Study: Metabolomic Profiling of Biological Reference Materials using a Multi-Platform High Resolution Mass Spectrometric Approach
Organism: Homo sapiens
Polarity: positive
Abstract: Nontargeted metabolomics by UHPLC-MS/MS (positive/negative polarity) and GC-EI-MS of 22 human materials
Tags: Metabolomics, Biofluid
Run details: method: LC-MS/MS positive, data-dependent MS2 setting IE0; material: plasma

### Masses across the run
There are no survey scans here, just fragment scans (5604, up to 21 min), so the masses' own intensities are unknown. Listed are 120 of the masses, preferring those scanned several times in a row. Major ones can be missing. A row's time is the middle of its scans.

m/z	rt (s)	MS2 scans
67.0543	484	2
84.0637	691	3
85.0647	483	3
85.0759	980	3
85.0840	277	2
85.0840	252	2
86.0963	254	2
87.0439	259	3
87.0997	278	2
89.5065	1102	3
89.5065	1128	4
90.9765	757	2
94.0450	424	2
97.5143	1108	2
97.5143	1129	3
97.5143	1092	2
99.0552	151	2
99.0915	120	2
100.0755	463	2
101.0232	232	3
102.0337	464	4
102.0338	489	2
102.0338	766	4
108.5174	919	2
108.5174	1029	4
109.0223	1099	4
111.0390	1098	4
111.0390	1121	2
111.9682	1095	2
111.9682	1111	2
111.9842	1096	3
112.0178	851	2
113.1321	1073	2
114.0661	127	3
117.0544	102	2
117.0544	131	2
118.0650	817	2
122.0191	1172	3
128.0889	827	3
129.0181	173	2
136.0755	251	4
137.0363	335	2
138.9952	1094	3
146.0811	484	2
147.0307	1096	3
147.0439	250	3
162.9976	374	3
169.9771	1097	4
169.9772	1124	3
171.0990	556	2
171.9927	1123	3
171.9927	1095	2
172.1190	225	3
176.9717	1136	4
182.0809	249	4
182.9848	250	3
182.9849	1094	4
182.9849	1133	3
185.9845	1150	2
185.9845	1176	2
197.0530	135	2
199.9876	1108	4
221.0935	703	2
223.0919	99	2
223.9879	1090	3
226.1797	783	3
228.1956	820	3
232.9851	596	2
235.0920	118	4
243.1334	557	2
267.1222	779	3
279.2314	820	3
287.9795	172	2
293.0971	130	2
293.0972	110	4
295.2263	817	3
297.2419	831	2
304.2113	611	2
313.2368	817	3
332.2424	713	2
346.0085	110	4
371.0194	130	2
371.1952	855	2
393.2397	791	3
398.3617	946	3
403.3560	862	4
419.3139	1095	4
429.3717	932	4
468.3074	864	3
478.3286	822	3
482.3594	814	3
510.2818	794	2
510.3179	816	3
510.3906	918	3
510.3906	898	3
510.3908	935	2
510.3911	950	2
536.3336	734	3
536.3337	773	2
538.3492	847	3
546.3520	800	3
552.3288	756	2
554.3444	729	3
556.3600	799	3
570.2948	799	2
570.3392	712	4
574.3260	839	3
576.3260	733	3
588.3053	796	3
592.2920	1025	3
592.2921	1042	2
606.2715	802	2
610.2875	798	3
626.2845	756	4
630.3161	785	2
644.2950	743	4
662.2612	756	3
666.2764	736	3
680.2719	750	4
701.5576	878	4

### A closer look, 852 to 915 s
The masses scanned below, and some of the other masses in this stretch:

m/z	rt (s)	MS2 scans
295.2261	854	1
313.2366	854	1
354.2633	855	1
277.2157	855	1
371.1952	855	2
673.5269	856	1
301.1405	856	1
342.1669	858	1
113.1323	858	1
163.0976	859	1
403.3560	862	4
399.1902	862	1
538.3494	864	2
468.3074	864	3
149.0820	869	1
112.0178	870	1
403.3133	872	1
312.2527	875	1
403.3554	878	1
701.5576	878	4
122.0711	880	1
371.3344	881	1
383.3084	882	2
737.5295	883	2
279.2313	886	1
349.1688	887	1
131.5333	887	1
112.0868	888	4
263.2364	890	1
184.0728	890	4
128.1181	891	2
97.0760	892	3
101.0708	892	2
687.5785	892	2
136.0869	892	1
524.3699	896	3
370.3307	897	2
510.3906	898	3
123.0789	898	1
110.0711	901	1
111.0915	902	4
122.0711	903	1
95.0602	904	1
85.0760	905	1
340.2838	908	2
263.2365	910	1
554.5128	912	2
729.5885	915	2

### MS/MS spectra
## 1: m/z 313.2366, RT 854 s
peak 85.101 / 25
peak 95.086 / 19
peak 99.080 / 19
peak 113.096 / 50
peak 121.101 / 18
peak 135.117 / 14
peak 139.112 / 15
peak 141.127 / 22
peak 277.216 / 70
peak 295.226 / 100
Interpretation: Composition C18H33O4+; not identified further. Estimated probability 0.99.
Candidates for C18H32O4 [M+H]+, with the chance of each: 10,12-dioxooctadecanoic acid, CCCCCCC(=O)CC(=O)CCCCCCCCC(=O)O (13%); none of these (87%)

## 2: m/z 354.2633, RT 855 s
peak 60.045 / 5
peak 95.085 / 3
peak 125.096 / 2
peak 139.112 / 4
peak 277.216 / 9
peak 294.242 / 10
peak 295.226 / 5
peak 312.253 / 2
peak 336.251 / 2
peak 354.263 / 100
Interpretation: Composition C20H36NO4+; not identified further. Estimated probability 0.97.

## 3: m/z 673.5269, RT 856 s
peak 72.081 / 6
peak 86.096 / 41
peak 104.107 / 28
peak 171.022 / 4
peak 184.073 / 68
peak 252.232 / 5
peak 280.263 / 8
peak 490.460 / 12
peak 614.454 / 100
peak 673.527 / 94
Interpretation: Lipid SM 32:2;O2 (C37H73N2O6P, [M+H]+); chains and positions are not fixed. Estimated probability 0.93.

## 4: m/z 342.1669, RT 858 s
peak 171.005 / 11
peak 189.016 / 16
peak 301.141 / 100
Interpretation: Composition C18H25NNaO4+; not identified further. This ion alone may not settle the call. Estimated probability 0.93.

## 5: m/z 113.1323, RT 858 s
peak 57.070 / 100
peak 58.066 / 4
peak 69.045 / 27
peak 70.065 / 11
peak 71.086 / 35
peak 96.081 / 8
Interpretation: The ion at 57.070 would be the monomer if this is a proton-bound dimer. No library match. Formula: undetermined. Neutral losses: C3H6 to 71.086, C4H8 to 57.070. Fragments with one fitting formula: 71.086 C5H11+, 57.070 C4H9+.

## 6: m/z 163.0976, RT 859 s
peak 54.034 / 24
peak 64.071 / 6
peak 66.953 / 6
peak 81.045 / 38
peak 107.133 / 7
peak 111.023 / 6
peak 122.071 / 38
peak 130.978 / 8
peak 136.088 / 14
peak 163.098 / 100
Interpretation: Composition C8H11N4+; not identified further. Estimated probability 1.00.

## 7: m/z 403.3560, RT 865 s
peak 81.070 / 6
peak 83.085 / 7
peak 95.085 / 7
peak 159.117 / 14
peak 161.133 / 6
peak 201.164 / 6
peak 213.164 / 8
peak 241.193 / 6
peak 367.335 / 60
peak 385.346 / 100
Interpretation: C27H47O2+; most likely C27H46O2 as [M+H]+. No structure assigned. Estimated probability 0.82. Likely class: Steroids and steroid derivatives.
Candidates for C27H46O2 [M+H]+, with the chance of each: CC(C)CCCC(C)C1CCC2C3CC4OC45CC(O)CCC5(C)C3CCC12C (16%); 4beta-hydroxy-cholesterol (LMST01010014), CC(C)CCCC(C)C1CCC2C3CC=C4C(O)C(O)CCC4(C)C3CCC12C (12%); 5Alpha-Cholestan-3Beta-Ol-6-One, CC(C)CCCC(C)C1CCC2C3CC(=O)C4CC(O)CCC4(C)C3CCC12C (7%); CC(C)CCCC(C)C1CC(O)C2C3=C(CCC12C)C1(C)CCC(O)CC1CC3 (5%); CC(C)CCCC(C)C1CCC2C3CC(=O)C4CCC(O)CC4(C)C3CCC12C (3%); none of these (57%)

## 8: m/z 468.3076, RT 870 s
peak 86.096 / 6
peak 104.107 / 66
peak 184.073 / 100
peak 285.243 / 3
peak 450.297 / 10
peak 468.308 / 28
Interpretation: Fragments: 450.297 C22H45NO6P+, 184.073 C5H15NO4P+, 104.107 C5H14NO+, 86.096 C5H12N+. Level 3: LPC 14:0 | C22H46NO7P | [M+H]+. The spectrum gives chain length, not branching or attachment site.

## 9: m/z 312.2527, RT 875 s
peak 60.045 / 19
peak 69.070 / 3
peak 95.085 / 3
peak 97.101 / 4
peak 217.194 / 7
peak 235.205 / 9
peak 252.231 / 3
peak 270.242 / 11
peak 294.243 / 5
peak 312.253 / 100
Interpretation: Fragments: 294.243 C18H32NO2+, 270.242 C16H32NO2+, 235.205 C16H27O+, 217.194 C16H25+, 97.101 C7H13+, 60.045 C2H6NO+. Composition C18H34NO3+; not identified further. Estimated probability 0.99.

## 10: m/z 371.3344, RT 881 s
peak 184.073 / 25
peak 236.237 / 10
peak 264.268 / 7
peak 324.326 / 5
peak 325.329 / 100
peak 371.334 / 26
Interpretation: Best ion formula, uncertain: C22H44NO3+. What was isolated is the M+1 isotope of that ion.

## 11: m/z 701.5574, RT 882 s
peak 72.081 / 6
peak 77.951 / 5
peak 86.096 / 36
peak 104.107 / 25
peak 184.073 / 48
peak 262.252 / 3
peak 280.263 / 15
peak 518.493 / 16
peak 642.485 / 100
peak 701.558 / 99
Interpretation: Assigned product ions: 642.485 C36H69NO6P+, 184.073 C5H15NO4P+, 104.107 C5H14NO+, 86.096 C5H12N+. Lipid SM 34:2;O2 (C39H77N2O6P, [M+H]+); chains and positions are not fixed. Estimated probability 0.90.

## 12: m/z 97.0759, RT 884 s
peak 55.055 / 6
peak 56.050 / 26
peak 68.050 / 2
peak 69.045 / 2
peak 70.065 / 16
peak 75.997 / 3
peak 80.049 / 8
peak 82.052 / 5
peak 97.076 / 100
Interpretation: Assigned product ions: 80.049 C5H6N+, 70.065 C4H8N+, 69.045 C3H5N2+, 68.050 C4H6N+, 56.050 C3H6N+, 55.055 C4H7+. Composition C5H9N2+; not identified further. Estimated probability 1.00.

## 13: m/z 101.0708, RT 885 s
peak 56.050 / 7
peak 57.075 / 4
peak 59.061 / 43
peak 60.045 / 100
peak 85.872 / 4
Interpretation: Assigned ions: 60.045 C2H6NO+, 59.061 C2H7N2+, 56.050 C3H6N+. Composition C4H9N2O+; not identified further. Estimated probability 1.00.

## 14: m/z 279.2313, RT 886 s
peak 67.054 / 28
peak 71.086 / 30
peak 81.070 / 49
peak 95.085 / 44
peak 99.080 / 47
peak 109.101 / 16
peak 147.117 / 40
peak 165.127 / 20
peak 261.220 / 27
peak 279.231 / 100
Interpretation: Composition C18H31O2+; not identified further. Estimated probability 1.00. Likely class: Fatty Acyls.

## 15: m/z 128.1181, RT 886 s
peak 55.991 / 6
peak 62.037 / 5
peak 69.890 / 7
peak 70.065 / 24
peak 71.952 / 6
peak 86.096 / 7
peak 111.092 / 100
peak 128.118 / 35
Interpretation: C6H14N3+; most likely C6H13N3 as [M+H]+. No structure assigned. Estimated probability 0.90.

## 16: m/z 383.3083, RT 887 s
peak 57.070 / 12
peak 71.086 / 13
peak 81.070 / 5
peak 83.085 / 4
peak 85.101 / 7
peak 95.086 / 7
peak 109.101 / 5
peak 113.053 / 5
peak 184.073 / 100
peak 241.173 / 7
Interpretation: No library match. Formula: undetermined. Fragments with one fitting formula: 109.101 C8H13+, 95.086 C7H11+, 85.101 C6H13+, 71.086 C5H11+, 57.070 C4H9+.

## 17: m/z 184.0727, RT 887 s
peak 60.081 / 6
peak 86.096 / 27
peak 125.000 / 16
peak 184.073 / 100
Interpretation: Composition C5H15NO4P+; not identified further. Possibly formed in the source. Estimated probability 1.00.

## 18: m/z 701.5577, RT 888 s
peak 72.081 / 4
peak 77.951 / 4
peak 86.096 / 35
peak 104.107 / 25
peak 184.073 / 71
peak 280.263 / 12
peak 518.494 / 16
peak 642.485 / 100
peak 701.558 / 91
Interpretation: Fragment formulas: 642.485 C36H69NO6P+, 518.494 C34H64NO2+, 280.263 C18H34NO+, 184.073 C5H15NO4P+, 104.107 C5H14NO+, 86.096 C5H12N+. Lipid SM 34:2;O2 (C39H77N2O6P, [M+H]+); chains and positions are not fixed. Estimated probability 0.90.

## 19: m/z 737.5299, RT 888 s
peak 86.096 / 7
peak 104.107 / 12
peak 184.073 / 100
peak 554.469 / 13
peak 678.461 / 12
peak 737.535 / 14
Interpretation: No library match. Formula: undetermined. Fragments with one fitting formula: 104.107 C5H14NO+, 86.096 C5H12N+.

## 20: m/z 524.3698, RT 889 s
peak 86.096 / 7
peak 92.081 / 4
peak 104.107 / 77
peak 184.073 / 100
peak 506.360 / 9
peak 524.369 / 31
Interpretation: Level 3: LPC 18:0 | C26H54NO7P | [M+H]+.

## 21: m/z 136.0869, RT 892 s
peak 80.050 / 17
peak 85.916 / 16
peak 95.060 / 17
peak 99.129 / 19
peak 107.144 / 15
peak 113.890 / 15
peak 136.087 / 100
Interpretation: Best ion formula, uncertain: C7H10N3+.

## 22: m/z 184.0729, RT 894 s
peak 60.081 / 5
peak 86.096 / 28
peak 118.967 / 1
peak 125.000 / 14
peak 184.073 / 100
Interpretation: Assigned ions: 125.000 C2H6O4P+, 86.096 C5H12N+, 60.081 C3H10N+. Composition C5H15NO4P+; not identified further. Possibly formed in the source. Estimated probability 1.00.

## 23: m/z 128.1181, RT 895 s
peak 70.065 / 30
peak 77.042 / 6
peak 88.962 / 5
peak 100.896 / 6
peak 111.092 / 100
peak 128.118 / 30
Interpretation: Peaks explained: 111.092 C6H11N2+, 70.065 C4H8N+. C6H14N3+; most likely C6H13N3 as [M+H]+. No structure assigned. Estimated probability 0.87.

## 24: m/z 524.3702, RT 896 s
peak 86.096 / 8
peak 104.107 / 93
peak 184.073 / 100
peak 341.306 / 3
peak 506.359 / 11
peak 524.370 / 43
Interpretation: Peaks explained: 506.359 C26H53NO6P+, 184.073 C5H15NO4P+, 104.107 C5H14NO+. Level 3: LPC 18:0 | C26H54NO7P | [M+H]+.

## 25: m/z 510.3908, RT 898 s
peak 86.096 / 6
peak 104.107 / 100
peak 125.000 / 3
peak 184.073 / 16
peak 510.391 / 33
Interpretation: Lipid LPC O-18:0 (C26H56NO6P, [M+H]+), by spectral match. Branching and the place of the chain on the backbone are not determined.

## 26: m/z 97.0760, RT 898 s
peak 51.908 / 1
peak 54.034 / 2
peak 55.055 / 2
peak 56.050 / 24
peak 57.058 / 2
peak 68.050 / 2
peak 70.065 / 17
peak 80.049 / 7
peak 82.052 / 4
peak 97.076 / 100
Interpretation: Composition C5H9N2+; not identified further. Estimated probability 1.00.

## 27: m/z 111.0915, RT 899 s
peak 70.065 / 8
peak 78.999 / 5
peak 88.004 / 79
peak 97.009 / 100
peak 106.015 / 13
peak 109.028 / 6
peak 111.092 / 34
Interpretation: Composition C6H11N2+; not identified further. A better scan would help confirm this. Much of the strong signal is not assigned to this ion.

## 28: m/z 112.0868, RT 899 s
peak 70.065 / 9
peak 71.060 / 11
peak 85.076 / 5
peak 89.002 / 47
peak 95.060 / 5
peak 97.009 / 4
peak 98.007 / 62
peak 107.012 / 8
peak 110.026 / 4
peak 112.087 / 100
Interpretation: Fragments: 95.060 C5H7N2+, 85.076 C4H9N2+, 71.060 C3H7N2+, 70.065 C4H8N+. C5H10N3+; most likely C5H9N3 as [M+H]+. No structure assigned.

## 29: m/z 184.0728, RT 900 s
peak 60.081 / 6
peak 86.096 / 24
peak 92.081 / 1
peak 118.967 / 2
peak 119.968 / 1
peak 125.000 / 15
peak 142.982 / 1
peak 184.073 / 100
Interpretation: Composition C5H15NO4P+; not identified further. Possibly formed in the source. Estimated probability 1.00.

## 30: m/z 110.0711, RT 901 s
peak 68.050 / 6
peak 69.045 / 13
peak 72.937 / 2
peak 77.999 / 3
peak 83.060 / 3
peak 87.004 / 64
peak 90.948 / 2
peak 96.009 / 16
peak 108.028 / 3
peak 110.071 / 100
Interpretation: C5H8N3+; most likely C5H7N3 as [M+H]+. No structure assigned.

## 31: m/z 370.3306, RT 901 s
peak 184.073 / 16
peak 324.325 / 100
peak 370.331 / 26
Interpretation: C22H44NO3+; most likely C22H43NO3 as [M+H]+. No structure assigned. Estimated probability 0.93.

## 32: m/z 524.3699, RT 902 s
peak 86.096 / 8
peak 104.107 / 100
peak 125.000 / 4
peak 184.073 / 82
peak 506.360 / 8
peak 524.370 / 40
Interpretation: Fragments are those of a lysophosphatidylcholine. Mass fits LPC 18:0, C26H54NO7P, as [M+H]+. The spectrum gives chain length, not branching or attachment site.

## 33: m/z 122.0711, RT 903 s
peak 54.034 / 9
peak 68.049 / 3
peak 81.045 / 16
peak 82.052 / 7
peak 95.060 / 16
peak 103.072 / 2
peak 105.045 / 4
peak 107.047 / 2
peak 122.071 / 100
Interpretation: Composition C6H8N3+; not identified further. Estimated probability 1.00.

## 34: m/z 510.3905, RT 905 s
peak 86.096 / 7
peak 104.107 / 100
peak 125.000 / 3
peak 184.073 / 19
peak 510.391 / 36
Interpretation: Peaks explained: 184.073 C5H15NO4P+, 104.107 C5H14NO+, 86.096 C5H12N+. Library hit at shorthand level: LPC O-18:0 | C26H56NO6P | [M+H]+. The spectrum gives chain length, not branching or attachment site.

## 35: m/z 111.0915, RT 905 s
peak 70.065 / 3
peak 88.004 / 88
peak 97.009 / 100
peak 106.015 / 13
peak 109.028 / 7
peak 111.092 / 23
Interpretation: Composition C6H11N2+; not identified further. A better scan would help confirm this. Much of the strong signal is not assigned to this ion.

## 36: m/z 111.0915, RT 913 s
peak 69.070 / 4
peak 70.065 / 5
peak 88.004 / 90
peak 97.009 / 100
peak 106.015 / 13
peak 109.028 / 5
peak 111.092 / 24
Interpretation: Composition C6H11N2+; not identified further. A better scan would help confirm this. Much of the strong signal is not assigned to this ion.

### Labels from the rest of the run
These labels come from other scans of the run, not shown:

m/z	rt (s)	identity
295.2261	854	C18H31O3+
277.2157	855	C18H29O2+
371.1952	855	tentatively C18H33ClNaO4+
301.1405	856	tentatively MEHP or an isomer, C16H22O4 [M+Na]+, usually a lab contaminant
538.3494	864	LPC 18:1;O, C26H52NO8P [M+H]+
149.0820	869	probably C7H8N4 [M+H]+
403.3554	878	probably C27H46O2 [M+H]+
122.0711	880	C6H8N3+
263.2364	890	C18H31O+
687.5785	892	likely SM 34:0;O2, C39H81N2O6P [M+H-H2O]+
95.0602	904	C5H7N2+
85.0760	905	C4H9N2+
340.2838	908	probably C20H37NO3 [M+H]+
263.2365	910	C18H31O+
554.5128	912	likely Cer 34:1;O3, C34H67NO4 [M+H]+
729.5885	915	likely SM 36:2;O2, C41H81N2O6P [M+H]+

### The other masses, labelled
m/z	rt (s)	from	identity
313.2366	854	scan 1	C18H33O4+
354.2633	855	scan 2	C20H36NO4+
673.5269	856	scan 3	SM 32:2;O2, C37H73N2O6P [M+H]+
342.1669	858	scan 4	probably C18H25NNaO4+
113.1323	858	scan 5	unknown
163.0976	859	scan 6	C8H11N4+
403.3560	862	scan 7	probably C27H46O2 [M+H]+
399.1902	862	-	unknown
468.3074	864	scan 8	LPC 14:0, C22H46NO7P [M+H]+
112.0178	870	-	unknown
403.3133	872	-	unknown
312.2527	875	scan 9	C18H34NO3+
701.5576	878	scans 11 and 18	SM 34:2;O2, C39H77N2O6P [M+H]+
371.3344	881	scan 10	perhaps an isotope peak of C22H44NO3+
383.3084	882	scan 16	unknown
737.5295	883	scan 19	unknown
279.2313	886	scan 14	C18H31O2+
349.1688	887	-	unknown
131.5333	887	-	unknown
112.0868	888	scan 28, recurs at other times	probably C5H9N3 [M+H]+ (perhaps background, or a peak's tail)
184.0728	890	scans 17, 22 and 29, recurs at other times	C5H15NO4P+ (perhaps background, or a peak's tail)
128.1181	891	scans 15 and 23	probably C6H13N3 [M+H]+
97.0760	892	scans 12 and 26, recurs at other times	C5H9N2+ (perhaps background, or a peak's tail)
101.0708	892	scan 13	C4H9N2O+
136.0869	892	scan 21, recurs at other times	tentatively C7H10N3+ (perhaps background, or a peak's tail)
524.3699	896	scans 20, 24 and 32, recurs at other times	LPC 18:0, C26H54NO7P [M+H]+ (perhaps background, or a peak's tail)
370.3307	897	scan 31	probably C22H43NO3 [M+H]+
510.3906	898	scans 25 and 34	putatively LPC O-18:0, C26H56NO6P [M+H]+
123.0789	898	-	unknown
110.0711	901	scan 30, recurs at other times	probably C5H7N3 [M+H]+ (perhaps background, or a peak's tail)
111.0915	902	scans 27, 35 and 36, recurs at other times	probably C6H11N2+ (the spectrum may be mixed) (perhaps background, or a peak's tail)
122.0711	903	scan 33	C6H8N3+